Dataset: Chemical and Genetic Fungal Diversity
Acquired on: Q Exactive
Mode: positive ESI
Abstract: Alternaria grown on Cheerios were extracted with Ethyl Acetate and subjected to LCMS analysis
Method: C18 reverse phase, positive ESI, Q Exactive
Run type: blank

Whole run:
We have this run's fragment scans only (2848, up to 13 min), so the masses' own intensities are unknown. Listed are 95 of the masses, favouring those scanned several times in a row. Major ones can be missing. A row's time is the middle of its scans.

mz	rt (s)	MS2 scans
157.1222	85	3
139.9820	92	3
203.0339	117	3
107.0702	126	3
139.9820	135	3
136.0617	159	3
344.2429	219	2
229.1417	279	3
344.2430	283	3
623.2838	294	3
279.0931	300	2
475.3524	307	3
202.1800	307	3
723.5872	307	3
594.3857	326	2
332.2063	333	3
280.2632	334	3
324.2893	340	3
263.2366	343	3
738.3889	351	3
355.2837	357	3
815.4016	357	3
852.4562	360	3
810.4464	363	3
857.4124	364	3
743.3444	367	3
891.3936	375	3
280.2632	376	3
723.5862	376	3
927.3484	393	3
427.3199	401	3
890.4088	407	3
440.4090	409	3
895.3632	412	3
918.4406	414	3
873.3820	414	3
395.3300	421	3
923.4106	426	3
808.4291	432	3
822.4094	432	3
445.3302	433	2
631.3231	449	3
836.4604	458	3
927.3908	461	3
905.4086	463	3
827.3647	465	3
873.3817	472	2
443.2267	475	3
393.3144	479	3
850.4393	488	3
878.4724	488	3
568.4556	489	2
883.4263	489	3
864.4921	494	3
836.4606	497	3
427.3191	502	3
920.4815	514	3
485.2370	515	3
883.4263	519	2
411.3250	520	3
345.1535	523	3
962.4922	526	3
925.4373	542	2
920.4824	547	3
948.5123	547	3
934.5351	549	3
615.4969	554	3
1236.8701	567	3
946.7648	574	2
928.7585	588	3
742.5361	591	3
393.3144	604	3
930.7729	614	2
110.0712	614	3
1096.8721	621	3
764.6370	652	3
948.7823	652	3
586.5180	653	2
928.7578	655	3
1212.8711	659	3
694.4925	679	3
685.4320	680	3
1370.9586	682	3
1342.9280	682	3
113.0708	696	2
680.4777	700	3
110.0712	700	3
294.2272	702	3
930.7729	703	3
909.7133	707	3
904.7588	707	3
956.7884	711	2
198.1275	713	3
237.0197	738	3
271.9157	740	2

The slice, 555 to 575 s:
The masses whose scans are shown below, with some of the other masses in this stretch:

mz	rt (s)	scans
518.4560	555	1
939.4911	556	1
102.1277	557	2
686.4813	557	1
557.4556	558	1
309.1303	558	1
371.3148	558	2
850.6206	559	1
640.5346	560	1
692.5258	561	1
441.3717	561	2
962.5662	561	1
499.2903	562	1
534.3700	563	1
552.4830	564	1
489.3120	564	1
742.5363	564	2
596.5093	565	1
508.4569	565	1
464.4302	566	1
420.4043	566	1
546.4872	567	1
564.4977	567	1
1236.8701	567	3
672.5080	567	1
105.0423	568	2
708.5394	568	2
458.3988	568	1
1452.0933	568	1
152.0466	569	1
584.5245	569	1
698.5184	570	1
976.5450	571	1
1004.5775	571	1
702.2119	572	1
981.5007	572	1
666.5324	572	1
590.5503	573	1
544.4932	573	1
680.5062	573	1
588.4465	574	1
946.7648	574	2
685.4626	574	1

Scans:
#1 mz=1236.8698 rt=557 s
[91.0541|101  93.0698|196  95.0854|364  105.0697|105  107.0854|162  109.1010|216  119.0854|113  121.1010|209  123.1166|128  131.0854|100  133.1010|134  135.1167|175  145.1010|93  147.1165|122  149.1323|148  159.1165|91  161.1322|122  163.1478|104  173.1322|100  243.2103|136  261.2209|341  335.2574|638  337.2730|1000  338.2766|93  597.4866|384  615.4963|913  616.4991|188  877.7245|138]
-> Fragments with one fitting formula: 173.1322 C13H17+, 163.1478 C12H19+, 161.1322 C12H17+, 159.1165 C12H15+, 149.1323 C11H17+, 147.1165 C11H15+, 145.1010 C11H13+, 135.1167 C10H15+, 133.1010 C10H13+, 131.0854 C10H11+, 123.1166 C9H15+, 121.1010 C9H13+, 119.0854 C9H11+, 109.1010 C8H13+, 107.0854 C8H11+, 105.0697 C8H9+, 95.0854 C7H11+, 93.0698 C7H9+, 91.0541 C7H7+. Formula: undetermined. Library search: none.

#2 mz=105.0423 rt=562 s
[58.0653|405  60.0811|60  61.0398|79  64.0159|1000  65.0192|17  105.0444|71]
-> Formula: undetermined. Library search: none.

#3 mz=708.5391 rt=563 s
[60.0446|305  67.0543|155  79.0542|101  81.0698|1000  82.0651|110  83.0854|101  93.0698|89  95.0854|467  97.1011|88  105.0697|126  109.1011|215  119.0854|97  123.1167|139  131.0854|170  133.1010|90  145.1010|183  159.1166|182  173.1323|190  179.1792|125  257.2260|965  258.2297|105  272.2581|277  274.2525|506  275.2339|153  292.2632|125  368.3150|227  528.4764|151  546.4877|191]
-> Likely formula C41H75NO9 ([M+H-H2O]+, ion C41H74NO8+).
Peak assignments:
m/z 60.0446 C2H6NO+
m/z 67.0543 C5H7+
m/z 79.0542 C6H7+
m/z 81.0698 C6H9+
m/z 82.0651 C5H8N+
m/z 83.0854 C6H11+
m/z 93.0698 C7H9+
m/z 95.0854 C7H11+
m/z 97.1011 C7H13+
m/z 105.0697 C8H9+
m/z 109.1011 C8H13+
m/z 119.0854 C9H11+
m/z 123.1167 C9H15+
m/z 131.0854 C10H11+
m/z 133.1010 C10H13+
m/z 145.1010 C11H13+
m/z 159.1166 C12H15+
m/z 173.1323 C13H17+
m/z 179.1792 C13H23+
m/z 257.2260 C19H29+
m/z 272.2581 C16H34NO2+
m/z 274.2525 C19H32N+
m/z 292.2632 C19H34NO+
m/z 368.3150 C22H42NO3+
m/z 528.4764 C35H62NO2+
m/z 546.4877 C35H64NO3+

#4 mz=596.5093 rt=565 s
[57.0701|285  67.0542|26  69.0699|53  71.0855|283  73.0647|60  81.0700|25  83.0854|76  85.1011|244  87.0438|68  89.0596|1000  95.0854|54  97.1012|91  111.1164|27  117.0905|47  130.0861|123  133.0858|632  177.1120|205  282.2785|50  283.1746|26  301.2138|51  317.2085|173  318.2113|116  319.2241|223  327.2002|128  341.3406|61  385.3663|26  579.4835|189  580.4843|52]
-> Likely formula C32H66O8 ([M+NH4]+, ion C32H70NO8+). Class: Organooxygen compounds.
Peak assignments:
m/z 57.0701 C4H9+
m/z 69.0699 C5H9+
m/z 71.0855 C5H11+
m/z 73.0647 C4H9O+
m/z 83.0854 C6H11+
m/z 85.1011 C6H13+
m/z 87.0438 C4H7O2+
m/z 95.0854 C7H11+
m/z 97.1012 C7H13+
m/z 117.0905 C6H13O2+
m/z 282.2785 C18H36NO+
m/z 327.2002 C14H31O8+
m/z 579.4835 C32H67O8+
Chance of each structure for C32H66O8 [M+NH4]+:
51% CCCCCCCCCCCCCCCCCCOCCOCCOCCOCCOCCOCCOCCO
49% none of these

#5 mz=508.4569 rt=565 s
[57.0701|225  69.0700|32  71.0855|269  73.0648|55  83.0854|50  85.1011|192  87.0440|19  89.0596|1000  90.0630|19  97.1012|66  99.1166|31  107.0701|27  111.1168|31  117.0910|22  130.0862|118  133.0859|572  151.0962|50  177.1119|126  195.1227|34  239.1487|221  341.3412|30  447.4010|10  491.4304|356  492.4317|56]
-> Likely formula C28H58O6 ([M+NH4]+, ion C28H62NO6+).
Peak assignments:
m/z 57.0701 C4H9+
m/z 71.0855 C5H11+
m/z 73.0648 C4H9O+
m/z 83.0854 C6H11+
m/z 85.1011 C6H13+
m/z 97.1012 C7H13+
m/z 151.0962 C6H15O4+
m/z 239.1487 C10H23O6+
m/z 491.4304 C28H59O6+
Chance of each structure for C28H58O6 [M+NH4]+:
49% 2-[2-[2-[2-(2-octadecoxyethoxy)ethoxy]ethoxy]ethoxy]ethanol, CCCCCCCCCCCCCCCCCCOCCOCCOCCOCCOCCO
51% none of these

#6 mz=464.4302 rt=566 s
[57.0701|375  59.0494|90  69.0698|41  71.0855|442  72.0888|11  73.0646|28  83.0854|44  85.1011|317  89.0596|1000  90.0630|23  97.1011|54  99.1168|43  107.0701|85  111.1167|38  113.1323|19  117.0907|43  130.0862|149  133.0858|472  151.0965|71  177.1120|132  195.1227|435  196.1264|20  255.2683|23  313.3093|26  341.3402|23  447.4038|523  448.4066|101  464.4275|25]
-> [M+NH4]+ of C26H54O5; a weak lead is 2-[2-[2-(2-octadecoxyethoxy)ethoxy]ethoxy]ethanol, CCCCCCCCCCCCCCCCCCOCCOCCOCCOCCO or something close to it. Class: Organooxygen compounds.
Peak assignments:
m/z 57.0701 C4H9+
m/z 59.0494 C3H7O+
m/z 69.0698 C5H9+
m/z 71.0855 C5H11+
m/z 83.0854 C6H11+
m/z 85.1011 C6H13+
m/z 97.1011 C7H13+
m/z 99.1168 C7H15+
m/z 107.0701 C4H11O3+
m/z 117.0907 C6H13O2+
m/z 151.0965 C6H15O4+
m/z 195.1227 C8H19O5+
m/z 447.4038 C26H55O5+
m/z 464.4275 C26H58NO5+ precursor

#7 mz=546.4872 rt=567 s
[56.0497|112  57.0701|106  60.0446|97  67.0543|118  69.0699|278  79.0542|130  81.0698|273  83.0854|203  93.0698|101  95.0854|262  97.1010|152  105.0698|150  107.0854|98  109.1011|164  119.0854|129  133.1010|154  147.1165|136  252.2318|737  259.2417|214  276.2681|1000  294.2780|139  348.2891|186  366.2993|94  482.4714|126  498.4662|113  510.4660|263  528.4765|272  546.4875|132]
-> Composition C35H64NO3+; not identified further.
Peak assignments:
m/z 56.0497 C3H6N+
m/z 57.0701 C4H9+
m/z 60.0446 C2H6NO+
m/z 67.0543 C5H7+
m/z 69.0699 C5H9+
m/z 79.0542 C6H7+
m/z 81.0698 C6H9+
m/z 83.0854 C6H11+
m/z 93.0698 C7H9+
m/z 95.0854 C7H11+
m/z 97.1010 C7H13+
m/z 105.0698 C8H9+
m/z 107.0854 C8H11+
m/z 109.1011 C8H13+
m/z 119.0854 C9H11+
m/z 133.1010 C10H13+
m/z 147.1165 C11H15+
m/z 252.2318 C16H30NO+
m/z 259.2417 C19H31+
m/z 276.2681 C19H34N+
m/z 294.2780 C19H36NO+
m/z 348.2891 C22H38NO2+
m/z 366.2993 C22H40NO3+
m/z 482.4714 C34H60N+
m/z 498.4662 C34H60NO+
m/z 510.4660 C35H60NO+
m/z 528.4765 C35H62NO2+
m/z 546.4875 C35H64NO3+ precursor

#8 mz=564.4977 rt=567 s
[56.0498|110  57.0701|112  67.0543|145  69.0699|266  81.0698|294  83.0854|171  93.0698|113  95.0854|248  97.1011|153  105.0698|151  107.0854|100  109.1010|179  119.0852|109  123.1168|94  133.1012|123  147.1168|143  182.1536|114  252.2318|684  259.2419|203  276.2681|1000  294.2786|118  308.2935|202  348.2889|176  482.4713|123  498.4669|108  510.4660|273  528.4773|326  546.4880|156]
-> Composition C35H66NO4+; not identified further.
Peak assignments:
m/z 56.0498 C3H6N+
m/z 57.0701 C4H9+
m/z 67.0543 C5H7+
m/z 69.0699 C5H9+
m/z 81.0698 C6H9+
m/z 83.0854 C6H11+
m/z 93.0698 C7H9+
m/z 95.0854 C7H11+
m/z 97.1011 C7H13+
m/z 105.0698 C8H9+
m/z 107.0854 C8H11+
m/z 109.1010 C8H13+
m/z 119.0852 C9H11+
m/z 123.1168 C9H15+
m/z 133.1012 C10H13+
m/z 147.1168 C11H15+
m/z 182.1536 C11H20NO+
m/z 252.2318 C16H30NO+
m/z 259.2419 C19H31+
m/z 276.2681 C19H34N+
m/z 294.2786 C19H36NO+
m/z 308.2935 C20H38NO+
m/z 348.2889 C22H38NO2+
m/z 482.4713 C34H60N+
m/z 498.4669 C34H60NO+
m/z 510.4660 C35H60NO+
m/z 528.4773 C35H62NO2+
m/z 546.4880 C35H64NO3+

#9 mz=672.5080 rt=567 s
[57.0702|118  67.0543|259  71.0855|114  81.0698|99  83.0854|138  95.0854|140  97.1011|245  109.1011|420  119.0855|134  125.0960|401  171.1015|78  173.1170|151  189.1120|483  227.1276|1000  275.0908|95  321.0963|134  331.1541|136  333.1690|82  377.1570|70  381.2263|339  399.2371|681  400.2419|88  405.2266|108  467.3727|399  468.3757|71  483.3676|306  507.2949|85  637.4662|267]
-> Fragments with one fitting formula: 173.1170 C9H17O3+, 171.1015 C9H15O3+, 125.0960 C8H13O+, 119.0855 C9H11+, 109.1011 C8H13+, 97.1011 C7H13+, 95.0854 C7H11+, 83.0854 C6H11+, 81.0698 C6H9+, 71.0855 C5H11+, 67.0543 C5H7+, 57.0702 C4H9+. Formula: undetermined. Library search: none.

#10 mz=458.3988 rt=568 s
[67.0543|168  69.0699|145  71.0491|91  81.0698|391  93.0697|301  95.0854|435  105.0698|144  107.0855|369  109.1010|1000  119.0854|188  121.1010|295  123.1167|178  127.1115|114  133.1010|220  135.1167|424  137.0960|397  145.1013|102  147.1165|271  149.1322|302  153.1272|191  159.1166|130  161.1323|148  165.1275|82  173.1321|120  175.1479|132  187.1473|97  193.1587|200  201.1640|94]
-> Likely formula C30H48O2 ([M+NH4]+, ion C30H52NO2+).
Peak assignments:
m/z 67.0543 C5H7+
m/z 69.0699 C5H9+
m/z 71.0491 C4H7O+
m/z 81.0698 C6H9+
m/z 93.0697 C7H9+
m/z 95.0854 C7H11+
m/z 105.0698 C8H9+
m/z 107.0855 C8H11+
m/z 109.1010 C8H13+
m/z 119.0854 C9H11+
m/z 121.1010 C9H13+
m/z 123.1167 C9H15+
m/z 127.1115 C8H15O+
m/z 133.1010 C10H13+
m/z 135.1167 C10H15+
m/z 137.0960 C9H13O+
m/z 145.1013 C11H13+
m/z 147.1165 C11H15+
m/z 149.1322 C11H17+
m/z 153.1272 C10H17O+
m/z 159.1166 C12H15+
m/z 161.1323 C12H17+
m/z 165.1275 C11H17O+
m/z 173.1321 C13H17+
m/z 175.1479 C13H19+
m/z 187.1473 C14H19+
m/z 193.1587 C13H21O+
m/z 201.1640 C15H21+

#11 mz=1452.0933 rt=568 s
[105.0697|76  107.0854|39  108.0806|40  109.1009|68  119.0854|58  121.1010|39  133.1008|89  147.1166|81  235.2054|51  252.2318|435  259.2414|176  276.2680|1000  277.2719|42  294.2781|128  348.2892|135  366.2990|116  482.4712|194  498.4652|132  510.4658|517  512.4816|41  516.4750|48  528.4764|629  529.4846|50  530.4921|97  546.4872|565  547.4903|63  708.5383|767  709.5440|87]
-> Comes out with scan 3, and together they fit one molecule, C41H75NO9, as [M+H-H2O]+ there and [2M+H]+ here. The ion is then C82H151N2O18+.
Peak assignments:
m/z 105.0697 C8H9+
m/z 108.0806 C7H10N+
m/z 109.1009 C8H13+
m/z 119.0854 C9H11+
m/z 133.1008 C10H13+
m/z 147.1166 C11H15+
m/z 235.2054 C16H27O+
m/z 252.2318 C16H30NO+
m/z 259.2414 C19H31+
m/z 276.2680 C19H34N+
m/z 294.2781 C19H36NO+
m/z 348.2892 C22H38NO2+
m/z 366.2990 C22H40NO3+
m/z 482.4712 C34H60N+
m/z 498.4652 C34H60NO+
m/z 510.4658 C35H60NO+
m/z 512.4816 C35H62NO+
m/z 516.4750 C34H62NO2+

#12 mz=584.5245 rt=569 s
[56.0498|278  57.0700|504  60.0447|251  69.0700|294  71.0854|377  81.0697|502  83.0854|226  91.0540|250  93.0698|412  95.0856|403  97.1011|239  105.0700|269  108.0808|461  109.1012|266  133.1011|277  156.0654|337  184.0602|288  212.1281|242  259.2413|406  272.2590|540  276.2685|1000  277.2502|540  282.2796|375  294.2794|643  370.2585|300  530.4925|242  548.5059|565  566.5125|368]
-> Tentatively the lipid Cer 35:1;O4 (C35H69NO5, [M+H]+).
Peak assignments:
m/z 56.0498 C3H6N+
m/z 57.0700 C4H9+
m/z 60.0447 C2H6NO+
m/z 69.0700 C5H9+
m/z 71.0854 C5H11+
m/z 81.0697 C6H9+
m/z 83.0854 C6H11+
m/z 91.0540 C7H7+
m/z 93.0698 C7H9+
m/z 95.0856 C7H11+
m/z 97.1011 C7H13+
m/z 105.0700 C8H9+
m/z 108.0808 C7H10N+
m/z 109.1012 C8H13+
m/z 133.1011 C10H13+
m/z 156.0654 C7H10NO3+
m/z 212.1281 C11H18NO3+
m/z 259.2413 C19H31+
m/z 272.2590 C16H34NO2+
m/z 276.2685 C19H34N+
m/z 282.2796 C18H36NO+
m/z 294.2794 C19H36NO+
m/z 530.4925 C35H64NO2+
m/z 566.5125 C35H68NO4+

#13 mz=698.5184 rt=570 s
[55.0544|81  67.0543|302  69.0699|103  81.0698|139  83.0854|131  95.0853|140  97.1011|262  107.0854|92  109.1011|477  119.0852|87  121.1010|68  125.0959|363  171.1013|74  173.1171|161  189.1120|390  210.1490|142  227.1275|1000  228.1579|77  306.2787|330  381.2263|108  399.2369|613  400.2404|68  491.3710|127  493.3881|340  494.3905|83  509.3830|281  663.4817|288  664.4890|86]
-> Composition C39H72NO9+; not identified further. Class: Glycerolipids.
Peak assignments:
m/z 55.0544 C4H7+
m/z 67.0543 C5H7+
m/z 69.0699 C5H9+
m/z 81.0698 C6H9+
m/z 83.0854 C6H11+
m/z 95.0853 C7H11+
m/z 97.1011 C7H13+
m/z 107.0854 C8H11+
m/z 109.1011 C8H13+
m/z 119.0852 C9H11+
m/z 121.1010 C9H13+
m/z 125.0959 C8H13O+
m/z 171.1013 C9H15O3+
m/z 173.1171 C9H17O3+
m/z 189.1120 C9H17O4+
m/z 210.1490 C12H20NO2+
m/z 227.1275 C12H19O4+
m/z 306.2787 C20H36NO+
m/z 381.2263 C21H33O6+
m/z 399.2369 C21H35O7+
m/z 491.3710 C30H51O5+
m/z 493.3881 C30H53O5+
m/z 509.3830 C30H53O6+
m/z 663.4817 C39H67O8+

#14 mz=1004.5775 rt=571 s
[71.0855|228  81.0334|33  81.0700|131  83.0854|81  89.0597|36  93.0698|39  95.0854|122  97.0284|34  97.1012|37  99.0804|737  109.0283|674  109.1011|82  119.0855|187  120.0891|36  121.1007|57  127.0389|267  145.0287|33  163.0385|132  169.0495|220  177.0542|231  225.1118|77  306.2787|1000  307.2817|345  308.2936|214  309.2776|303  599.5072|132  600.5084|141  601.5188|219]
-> Fragments with one fitting formula: 169.0495 C8H9O4+, 127.0389 C6H7O3+, 121.1007 C9H13+, 119.0855 C9H11+, 109.1011 C8H13+, 109.0283 C6H5O2+, 99.0804 C6H11O+, 95.0854 C7H11+, 83.0854 C6H11+, 81.0700 C6H9+, 71.0855 C5H11+. Formula: undetermined. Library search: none.

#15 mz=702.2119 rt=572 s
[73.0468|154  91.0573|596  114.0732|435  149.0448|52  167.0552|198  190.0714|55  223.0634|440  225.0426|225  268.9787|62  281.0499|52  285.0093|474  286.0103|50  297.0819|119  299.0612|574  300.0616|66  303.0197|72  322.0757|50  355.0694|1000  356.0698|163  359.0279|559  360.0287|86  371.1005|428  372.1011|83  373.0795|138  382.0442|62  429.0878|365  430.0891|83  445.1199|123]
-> Reads as siloxane background ion.

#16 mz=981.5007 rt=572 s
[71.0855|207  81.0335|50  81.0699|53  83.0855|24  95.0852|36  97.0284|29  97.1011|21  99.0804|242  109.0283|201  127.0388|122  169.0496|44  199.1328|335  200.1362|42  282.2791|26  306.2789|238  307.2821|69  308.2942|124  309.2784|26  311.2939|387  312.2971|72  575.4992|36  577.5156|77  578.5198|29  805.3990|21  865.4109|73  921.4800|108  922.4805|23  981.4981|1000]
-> Ion formula probably C48H78NaO19+. Another ion of the same compound would help confirm this.
Peak assignments:
m/z 71.0855 C5H11+
m/z 81.0335 C5H5O+
m/z 81.0699 C6H9+
m/z 83.0855 C6H11+
m/z 95.0852 C7H11+
m/z 97.0284 C5H5O2+
m/z 97.1011 C7H13+
m/z 99.0804 C6H11O+
m/z 109.0283 C6H5O2+
m/z 127.0388 C6H7O3+
m/z 169.0496 C8H9O4+
m/z 199.1328 C11H19O3+
m/z 309.2784 C20H37O2+
m/z 311.2939 C20H39O2+
m/z 575.4992 C35H68NaO4+
m/z 577.5156 C35H70NaO4+
m/z 805.3990 C40H62NaO15+
m/z 921.4800 C46H74NaO17+
m/z 981.4981 C48H78NaO19+ precursor

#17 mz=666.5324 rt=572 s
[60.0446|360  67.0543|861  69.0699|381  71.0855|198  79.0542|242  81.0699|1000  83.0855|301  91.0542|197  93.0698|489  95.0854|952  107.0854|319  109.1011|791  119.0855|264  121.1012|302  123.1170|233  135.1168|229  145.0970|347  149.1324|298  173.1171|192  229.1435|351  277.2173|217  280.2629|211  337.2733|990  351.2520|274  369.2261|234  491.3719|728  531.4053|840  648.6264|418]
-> Ion formula probably C39H72NO7+. Another ion of the same compound would help confirm this.
Peak assignments:
m/z 67.0543 C5H7+
m/z 69.0699 C5H9+
m/z 71.0855 C5H11+
m/z 79.0542 C6H7+
m/z 81.0699 C6H9+
m/z 83.0855 C6H11+
m/z 91.0542 C7H7+
m/z 93.0698 C7H9+
m/z 95.0854 C7H11+
m/z 107.0854 C8H11+
m/z 109.1011 C8H13+
m/z 119.0855 C9H11+
m/z 121.1012 C9H13+
m/z 123.1170 C9H15+
m/z 135.1168 C10H15+
m/z 149.1324 C11H17+
m/z 173.1171 C9H17O3+
m/z 229.1435 C12H21O4+
m/z 280.2629 C18H34NO+
m/z 337.2733 C21H37O3+
m/z 351.2520 C21H35O4+
m/z 369.2261 C20H33O6+
m/z 491.3719 C30H51O5+

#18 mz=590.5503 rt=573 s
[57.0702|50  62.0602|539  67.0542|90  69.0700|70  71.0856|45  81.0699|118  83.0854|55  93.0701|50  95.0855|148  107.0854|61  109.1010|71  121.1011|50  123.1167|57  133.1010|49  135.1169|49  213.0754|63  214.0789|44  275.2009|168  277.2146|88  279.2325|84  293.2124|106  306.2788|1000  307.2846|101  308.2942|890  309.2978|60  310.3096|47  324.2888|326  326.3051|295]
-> Likely formula C38H71NO3 ([M+H]+, ion C38H72NO3+).
Peak assignments:
m/z 57.0702 C4H9+
m/z 62.0602 C2H8NO+
m/z 67.0542 C5H7+
m/z 69.0700 C5H9+
m/z 71.0856 C5H11+
m/z 81.0699 C6H9+
m/z 83.0854 C6H11+
m/z 93.0701 C7H9+
m/z 95.0855 C7H11+
m/z 107.0854 C8H11+
m/z 109.1010 C8H13+
m/z 121.1011 C9H13+
m/z 123.1167 C9H15+
m/z 133.1010 C10H13+
m/z 135.1169 C10H15+
m/z 275.2009 C18H27O2+
m/z 279.2325 C18H31O2+
m/z 306.2788 C20H36NO+
m/z 308.2942 C20H38NO+
m/z 310.3096 C20H40NO+
m/z 324.2888 C20H38NO2+
m/z 326.3051 C20H40NO2+

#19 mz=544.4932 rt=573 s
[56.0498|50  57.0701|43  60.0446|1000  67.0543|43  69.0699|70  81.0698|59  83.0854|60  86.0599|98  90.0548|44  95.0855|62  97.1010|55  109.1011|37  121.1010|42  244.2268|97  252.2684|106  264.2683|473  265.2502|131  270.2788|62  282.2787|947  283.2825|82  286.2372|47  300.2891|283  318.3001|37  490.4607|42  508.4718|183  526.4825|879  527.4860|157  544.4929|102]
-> Tentatively the lipid Cer 32:0;O4 (C32H65NO5, [M+H]+).
Peak assignments:
m/z 56.0498 C3H6N+
m/z 57.0701 C4H9+
m/z 60.0446 C2H6NO+
m/z 67.0543 C5H7+
m/z 69.0699 C5H9+
m/z 81.0698 C6H9+
m/z 83.0854 C6H11+
m/z 86.0599 C4H8NO+
m/z 90.0548 C3H8NO2+
m/z 95.0855 C7H11+
m/z 97.1010 C7H13+
m/z 121.1010 C9H13+
m/z 244.2268 C14H30NO2+
m/z 252.2684 C17H34N+
m/z 264.2683 C18H34N+
m/z 270.2788 C17H36NO+
m/z 282.2787 C18H36NO+
m/z 286.2372 C16H32NO3+
m/z 300.2891 C18H38NO2+
m/z 490.4607 C32H60NO2+
m/z 508.4718 C32H62NO3+
m/z 526.4825 C32H64NO4+
m/z 544.4929 C32H66NO5+ precursor

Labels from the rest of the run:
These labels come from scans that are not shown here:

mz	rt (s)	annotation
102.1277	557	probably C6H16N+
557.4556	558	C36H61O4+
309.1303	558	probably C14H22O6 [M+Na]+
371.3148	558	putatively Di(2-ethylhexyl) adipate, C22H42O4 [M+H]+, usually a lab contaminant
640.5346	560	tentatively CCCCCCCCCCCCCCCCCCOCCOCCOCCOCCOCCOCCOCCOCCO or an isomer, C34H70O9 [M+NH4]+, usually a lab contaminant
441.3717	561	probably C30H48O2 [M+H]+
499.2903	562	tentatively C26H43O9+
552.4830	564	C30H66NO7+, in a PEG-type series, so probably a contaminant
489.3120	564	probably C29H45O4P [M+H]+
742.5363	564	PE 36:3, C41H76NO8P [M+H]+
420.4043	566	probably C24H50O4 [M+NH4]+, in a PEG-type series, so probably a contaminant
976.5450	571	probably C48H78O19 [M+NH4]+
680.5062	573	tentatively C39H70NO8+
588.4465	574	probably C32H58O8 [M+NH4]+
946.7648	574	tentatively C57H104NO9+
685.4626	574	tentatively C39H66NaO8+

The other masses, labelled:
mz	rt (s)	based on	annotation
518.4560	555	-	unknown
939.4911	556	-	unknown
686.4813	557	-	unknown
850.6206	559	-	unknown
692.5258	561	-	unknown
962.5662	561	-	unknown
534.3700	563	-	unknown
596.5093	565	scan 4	probably C32H66O8 [M+NH4]+, in a PEG-type series, so probably a contaminant
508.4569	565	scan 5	probably C28H58O6 [M+NH4]+, in a PEG-type series, so probably a contaminant
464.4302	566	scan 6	tentatively 2-[2-[2-(2-octadecoxyethoxy)ethoxy]ethoxy]ethanol or an isomer, C26H54O5 [M+NH4]+, usually a lab contaminant
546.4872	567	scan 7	C35H64NO3+
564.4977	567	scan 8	C35H66NO4+
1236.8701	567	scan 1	unknown
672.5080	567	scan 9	unknown
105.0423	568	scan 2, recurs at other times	unknown (perhaps background, or a peak's tail)
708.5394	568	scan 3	probably C41H75NO9 [M+H-H2O]+
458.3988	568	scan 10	probably C30H48O2 [M+NH4]+
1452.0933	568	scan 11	tentatively C82H151N2O18+
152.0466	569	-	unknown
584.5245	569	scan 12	tentatively Cer 35:1;O4, C35H69NO5 [M+H]+
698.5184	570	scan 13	C39H72NO9+
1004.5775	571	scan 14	unknown
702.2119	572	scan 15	probably a siloxane background ion
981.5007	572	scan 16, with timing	probably [M+Na]+ of the molecule that gives 976.5450 (C48H78O19)
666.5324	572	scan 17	tentatively C39H72NO7+
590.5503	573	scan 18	probably C38H71NO3 [M+H]+
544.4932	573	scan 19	tentatively Cer 32:0;O4, C32H65NO5 [M+H]+

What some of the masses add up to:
- At 571 s, 2 masses probably come from one molecule, C48H78O19: 976.5450 [M+NH4]+ and 981.5007 [M+Na]+.